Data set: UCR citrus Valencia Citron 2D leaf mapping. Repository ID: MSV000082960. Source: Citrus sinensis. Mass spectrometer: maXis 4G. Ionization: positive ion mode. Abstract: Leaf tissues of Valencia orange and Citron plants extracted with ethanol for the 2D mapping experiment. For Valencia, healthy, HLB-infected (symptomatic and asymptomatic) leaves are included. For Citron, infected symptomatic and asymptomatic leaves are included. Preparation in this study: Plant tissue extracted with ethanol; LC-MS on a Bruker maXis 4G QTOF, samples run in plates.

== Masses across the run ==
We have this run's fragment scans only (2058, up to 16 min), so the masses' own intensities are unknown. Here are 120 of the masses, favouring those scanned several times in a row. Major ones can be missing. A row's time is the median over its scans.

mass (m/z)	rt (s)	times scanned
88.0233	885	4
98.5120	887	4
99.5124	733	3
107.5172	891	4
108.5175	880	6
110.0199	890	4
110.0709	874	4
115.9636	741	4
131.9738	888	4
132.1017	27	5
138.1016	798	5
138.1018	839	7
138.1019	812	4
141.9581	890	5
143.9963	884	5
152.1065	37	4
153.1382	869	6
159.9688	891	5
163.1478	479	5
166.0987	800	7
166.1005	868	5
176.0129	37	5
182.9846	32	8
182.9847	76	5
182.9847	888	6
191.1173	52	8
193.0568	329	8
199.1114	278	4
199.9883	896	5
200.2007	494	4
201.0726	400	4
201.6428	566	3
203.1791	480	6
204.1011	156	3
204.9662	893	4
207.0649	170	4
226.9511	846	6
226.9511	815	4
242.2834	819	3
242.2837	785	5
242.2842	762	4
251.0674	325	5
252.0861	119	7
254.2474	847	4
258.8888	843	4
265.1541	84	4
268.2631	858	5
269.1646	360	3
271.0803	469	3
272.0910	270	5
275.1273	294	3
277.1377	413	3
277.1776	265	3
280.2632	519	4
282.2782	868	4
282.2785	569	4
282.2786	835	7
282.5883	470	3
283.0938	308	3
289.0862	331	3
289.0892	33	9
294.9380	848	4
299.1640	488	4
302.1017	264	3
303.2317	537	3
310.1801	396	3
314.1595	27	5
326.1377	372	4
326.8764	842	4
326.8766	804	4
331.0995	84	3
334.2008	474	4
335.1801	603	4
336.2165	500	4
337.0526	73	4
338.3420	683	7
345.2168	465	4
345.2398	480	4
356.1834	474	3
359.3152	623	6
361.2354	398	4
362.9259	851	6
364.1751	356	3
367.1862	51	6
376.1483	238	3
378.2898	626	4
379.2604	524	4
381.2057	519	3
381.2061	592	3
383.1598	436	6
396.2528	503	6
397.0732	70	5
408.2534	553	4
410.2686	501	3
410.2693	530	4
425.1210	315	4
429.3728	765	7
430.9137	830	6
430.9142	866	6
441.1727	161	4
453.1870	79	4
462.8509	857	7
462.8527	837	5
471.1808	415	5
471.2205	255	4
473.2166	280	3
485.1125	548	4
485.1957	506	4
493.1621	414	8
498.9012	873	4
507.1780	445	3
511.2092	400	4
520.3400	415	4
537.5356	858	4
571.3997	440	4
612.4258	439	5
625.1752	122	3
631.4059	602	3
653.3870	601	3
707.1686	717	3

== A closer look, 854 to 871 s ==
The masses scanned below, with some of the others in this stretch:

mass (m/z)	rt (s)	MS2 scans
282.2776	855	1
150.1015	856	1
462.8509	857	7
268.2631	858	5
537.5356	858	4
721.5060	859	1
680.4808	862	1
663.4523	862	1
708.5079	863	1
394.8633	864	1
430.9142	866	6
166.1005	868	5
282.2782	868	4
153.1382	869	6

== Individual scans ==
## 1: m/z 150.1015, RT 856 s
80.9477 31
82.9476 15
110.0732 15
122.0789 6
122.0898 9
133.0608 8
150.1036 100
Best ion formula, uncertain: C8H12N3+. A better scan would help confirm this.

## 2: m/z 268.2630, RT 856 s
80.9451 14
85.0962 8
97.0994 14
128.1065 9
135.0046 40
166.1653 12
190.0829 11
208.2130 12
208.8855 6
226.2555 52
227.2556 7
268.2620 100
Best ion formula, uncertain: C17H34NO+. A better scan would help confirm this. Some main peaks are unassigned, so the spectrum may be mixed.

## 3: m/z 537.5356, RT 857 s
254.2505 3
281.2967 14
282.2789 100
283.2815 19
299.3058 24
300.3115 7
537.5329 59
[M+H]+ of C34H68N2O2; a weak lead is N-[2-(hexadecanoylamino)ethyl]hexadecanamide, CCCCCCCCCCCCCCCC(=O)NCCNC(=O)CCCCCCCCCCCCCCC or something close to it. A better scan would help confirm this. Confidence 0.62.
Peak assignments: m/z 282.2789 C18H36NO+; m/z 299.3058 C18H39N2O+; m/z 537.5329 precursor

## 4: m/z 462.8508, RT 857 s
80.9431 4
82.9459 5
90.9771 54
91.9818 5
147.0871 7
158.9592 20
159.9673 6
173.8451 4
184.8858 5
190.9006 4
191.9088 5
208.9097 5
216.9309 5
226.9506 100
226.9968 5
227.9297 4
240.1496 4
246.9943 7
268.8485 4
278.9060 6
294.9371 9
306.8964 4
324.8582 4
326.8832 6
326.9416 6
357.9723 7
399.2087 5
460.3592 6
Reads as inorganic or metal-containing ion. Confidence 0.65.

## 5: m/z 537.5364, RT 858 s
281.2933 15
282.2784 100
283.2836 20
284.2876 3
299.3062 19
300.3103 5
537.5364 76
[M+H]+ of C34H68N2O2; a weak lead is N-[2-(hexadecanoylamino)ethyl]hexadecanamide, CCCCCCCCCCCCCCCC(=O)NCCNC(=O)CCCCCCCCCCCCCCC or something close to it. Confidence 0.68.
Peak assignments: m/z 281.2933 C18H37N2+; m/z 282.2784 C18H36NO+; m/z 299.3062 C18H39N2O+; m/z 537.5364 precursor

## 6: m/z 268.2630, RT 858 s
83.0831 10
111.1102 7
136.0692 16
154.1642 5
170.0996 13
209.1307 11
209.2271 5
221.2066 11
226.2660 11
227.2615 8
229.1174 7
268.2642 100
Best ion formula, uncertain: C17H34NO+. A better scan would help confirm this.

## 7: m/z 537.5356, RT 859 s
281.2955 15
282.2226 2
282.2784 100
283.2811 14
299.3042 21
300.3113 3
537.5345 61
[M+H]+ of C34H68N2O2; a weak lead is N-[2-(hexadecanoylamino)ethyl]hexadecanamide, CCCCCCCCCCCCCCCC(=O)NCCNC(=O)CCCCCCCCCCCCCCC or something close to it. Confidence 0.68. Class: Fatty Acyls.
Peak assignments: m/z 281.2955 C18H37N2+; m/z 282.2784 C18H36NO+; m/z 299.3042 C18H39N2O+; m/z 537.5345 precursor

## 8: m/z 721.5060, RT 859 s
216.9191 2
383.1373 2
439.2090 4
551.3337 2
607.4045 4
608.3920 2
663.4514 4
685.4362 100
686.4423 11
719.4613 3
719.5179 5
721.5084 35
Best ion formula, uncertain: C44H70N2O4P+. This ion alone may not settle the call. Some main peaks are unassigned, so the spectrum may be mixed.

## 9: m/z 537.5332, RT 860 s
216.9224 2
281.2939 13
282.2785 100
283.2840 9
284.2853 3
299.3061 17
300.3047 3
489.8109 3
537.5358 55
[M+H]+ of C34H68N2O2; a weak lead is N-[2-(hexadecanoylamino)ethyl]hexadecanamide, CCCCCCCCCCCCCCCC(=O)NCCNC(=O)CCCCCCCCCCCCCCC or something close to it. A better scan would help confirm this. Confidence 0.62.
Peak assignments: m/z 281.2939 C18H37N2+; m/z 282.2785 C18H36NO+; m/z 299.3061 C18H39N2O+; m/z 537.5358 precursor

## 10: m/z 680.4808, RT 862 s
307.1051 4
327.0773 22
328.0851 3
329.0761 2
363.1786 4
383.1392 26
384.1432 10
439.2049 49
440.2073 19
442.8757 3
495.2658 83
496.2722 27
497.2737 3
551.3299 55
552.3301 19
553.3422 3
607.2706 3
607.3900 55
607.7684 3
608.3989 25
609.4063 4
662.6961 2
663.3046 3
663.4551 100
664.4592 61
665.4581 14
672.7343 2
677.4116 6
Likely Tris(2,4-di-tert-butylphenyl)phosphate, CC(C)(C)c1ccc(OP(=O)(Oc2ccc(C(C)(C)C)cc2C(C)(C)C)Oc2ccc(C(C)(C)C)cc2C(C)(C)C)c(C(C)(C)C)c1 (C42H63O4P, [M+NH4]+). Confidence 0.84. Class: Organic phosphoric acids and derivatives.
Candidates for C42H63O4P [M+NH4]+, with the chance of each: Tris(2,4-di-tert-butylphenyl)phosphate, CC(C)(C)c1ccc(OP(=O)(Oc2ccc(C(C)(C)C)cc2C(C)(C)C)Oc2ccc(C(C)(C)C)cc2C(C)(C)C)c(C(C)(C)C)c1: 0.84; other: 0.16
Peak assignments: m/z 327.0773 C18H16O4P+; m/z 383.1392 C22H24O4P+; m/z 439.2049 C26H32O4P+; m/z 495.2658 C30H40O4P+; m/z 496.2722 C30H41O4P+•; m/z 551.3299 C34H48O4P+; m/z 607.3900 C38H56O4P+; m/z 608.3989 C38H57O4P+•; m/z 663.4551 C42H64O4P+; m/z 664.4592 C42H65O4P+•; m/z 665.4581 C41H64NO4P+•

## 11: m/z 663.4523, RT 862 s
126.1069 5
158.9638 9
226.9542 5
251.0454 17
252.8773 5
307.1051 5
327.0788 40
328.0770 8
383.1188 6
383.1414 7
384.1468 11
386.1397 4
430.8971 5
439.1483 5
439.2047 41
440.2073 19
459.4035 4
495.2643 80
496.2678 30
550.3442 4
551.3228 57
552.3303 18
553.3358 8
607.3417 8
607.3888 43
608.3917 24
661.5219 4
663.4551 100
Comes out with scan 10, and together they fit one molecule, C42H63O4P, as [M+NH4]+ there and [M+H]+ here. Likely Tris(2,4-di-tert-butylphenyl)phosphate, CC(C)(C)c1ccc(OP(=O)(Oc2ccc(C(C)(C)C)cc2C(C)(C)C)Oc2ccc(C(C)(C)C)cc2C(C)(C)C)c(C(C)(C)C)c1 (C42H63O4P, [M+H]+).

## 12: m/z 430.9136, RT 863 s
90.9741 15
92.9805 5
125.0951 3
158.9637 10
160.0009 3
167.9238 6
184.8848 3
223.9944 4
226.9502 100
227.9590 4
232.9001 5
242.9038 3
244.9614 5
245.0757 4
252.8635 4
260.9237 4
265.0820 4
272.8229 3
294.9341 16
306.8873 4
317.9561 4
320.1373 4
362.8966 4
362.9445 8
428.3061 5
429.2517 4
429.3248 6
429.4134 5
Reads as salt cluster ion. Confidence 0.65.

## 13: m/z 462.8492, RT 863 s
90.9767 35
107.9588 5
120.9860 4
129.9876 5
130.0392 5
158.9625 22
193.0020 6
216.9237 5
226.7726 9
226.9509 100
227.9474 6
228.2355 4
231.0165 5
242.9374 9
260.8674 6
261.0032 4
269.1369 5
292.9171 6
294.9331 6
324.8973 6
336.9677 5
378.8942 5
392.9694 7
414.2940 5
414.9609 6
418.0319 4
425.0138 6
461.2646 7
Reads as inorganic or metal-containing ion. Confidence 0.65.

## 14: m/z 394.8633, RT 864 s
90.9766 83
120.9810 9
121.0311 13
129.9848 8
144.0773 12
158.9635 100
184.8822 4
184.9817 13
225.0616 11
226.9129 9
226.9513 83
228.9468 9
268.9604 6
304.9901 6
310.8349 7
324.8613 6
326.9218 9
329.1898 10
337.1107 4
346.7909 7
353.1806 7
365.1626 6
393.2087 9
Reads as inorganic or metal-containing ion. Confidence 0.80.

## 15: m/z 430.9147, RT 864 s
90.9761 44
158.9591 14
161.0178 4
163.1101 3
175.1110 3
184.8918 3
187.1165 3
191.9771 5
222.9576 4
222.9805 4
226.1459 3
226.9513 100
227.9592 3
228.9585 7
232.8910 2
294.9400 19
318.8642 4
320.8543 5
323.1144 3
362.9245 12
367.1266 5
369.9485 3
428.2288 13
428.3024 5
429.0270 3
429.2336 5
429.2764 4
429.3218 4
Reads as salt cluster ion. Confidence 0.80.

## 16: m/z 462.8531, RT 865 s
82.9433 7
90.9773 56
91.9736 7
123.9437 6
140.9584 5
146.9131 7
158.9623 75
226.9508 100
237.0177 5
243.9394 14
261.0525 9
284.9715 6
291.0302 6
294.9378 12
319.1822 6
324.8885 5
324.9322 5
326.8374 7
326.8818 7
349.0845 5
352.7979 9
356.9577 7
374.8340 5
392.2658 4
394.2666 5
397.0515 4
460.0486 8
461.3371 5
Reads as inorganic or metal-containing ion. Confidence 0.80.

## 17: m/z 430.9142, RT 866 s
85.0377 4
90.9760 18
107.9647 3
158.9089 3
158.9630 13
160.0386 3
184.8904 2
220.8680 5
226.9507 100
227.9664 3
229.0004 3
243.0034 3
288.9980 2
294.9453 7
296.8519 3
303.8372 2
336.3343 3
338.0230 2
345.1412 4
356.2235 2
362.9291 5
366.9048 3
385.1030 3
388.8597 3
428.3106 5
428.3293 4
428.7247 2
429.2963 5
Reads as salt cluster ion. Confidence 0.80.

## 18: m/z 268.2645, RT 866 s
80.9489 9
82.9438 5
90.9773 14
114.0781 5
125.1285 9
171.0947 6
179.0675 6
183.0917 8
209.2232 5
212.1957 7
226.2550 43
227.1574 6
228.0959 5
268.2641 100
Composition C17H34NO+; not identified further. A better scan would help confirm this.

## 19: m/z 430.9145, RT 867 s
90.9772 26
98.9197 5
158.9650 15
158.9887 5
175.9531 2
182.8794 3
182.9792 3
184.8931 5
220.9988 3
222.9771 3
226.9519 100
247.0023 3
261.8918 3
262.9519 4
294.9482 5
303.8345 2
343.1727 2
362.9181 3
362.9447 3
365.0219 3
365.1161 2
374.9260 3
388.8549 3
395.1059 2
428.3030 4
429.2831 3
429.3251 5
Reads as salt cluster ion. Confidence 0.80.

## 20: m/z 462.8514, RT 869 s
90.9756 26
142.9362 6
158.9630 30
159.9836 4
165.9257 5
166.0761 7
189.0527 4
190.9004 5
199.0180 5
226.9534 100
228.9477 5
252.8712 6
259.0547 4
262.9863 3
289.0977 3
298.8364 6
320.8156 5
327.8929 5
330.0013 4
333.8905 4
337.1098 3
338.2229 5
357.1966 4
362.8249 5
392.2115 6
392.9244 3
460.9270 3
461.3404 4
Reads as inorganic or metal-containing ion. Confidence 0.80.

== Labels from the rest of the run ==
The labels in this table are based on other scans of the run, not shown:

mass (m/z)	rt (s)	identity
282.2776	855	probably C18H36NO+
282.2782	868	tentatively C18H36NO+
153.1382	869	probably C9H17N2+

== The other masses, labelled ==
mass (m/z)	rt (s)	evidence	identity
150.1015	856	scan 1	tentatively C8H12N3+
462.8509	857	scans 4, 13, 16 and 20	probably an inorganic or metal-containing ion
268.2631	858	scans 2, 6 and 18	tentatively C17H34NO+ (the spectrum may be mixed)
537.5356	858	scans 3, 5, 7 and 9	tentatively N-[2-(hexadecanoylamino)ethyl]hexadecanamide or an isomer, C34H68N2O2 [M+H]+, usually a lab contaminant
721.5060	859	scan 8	tentatively C44H70N2O4P+ (the spectrum may be mixed)
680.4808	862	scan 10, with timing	probably [M+NH4]+ of the molecule that gives 663.4523 (likely Tris(2,4-di-tert-butylphenyl)phosphate), usually a lab contaminant
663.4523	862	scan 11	likely Tris(2,4-di-tert-butylphenyl)phosphate, C42H63O4P [M+H]+, usually a lab contaminant
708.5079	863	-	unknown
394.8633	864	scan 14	probably an inorganic or metal-containing ion
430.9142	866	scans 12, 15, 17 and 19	probably a salt cluster ion
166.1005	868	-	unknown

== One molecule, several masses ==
- At 862 s, 2 masses probably come from one molecule, likely Tris(2,4-di-tert-butylphenyl)phosphate (C42H63O4P), usually a lab contaminant: 663.4523 [M+H]+ and 680.4808 [M+NH4]+.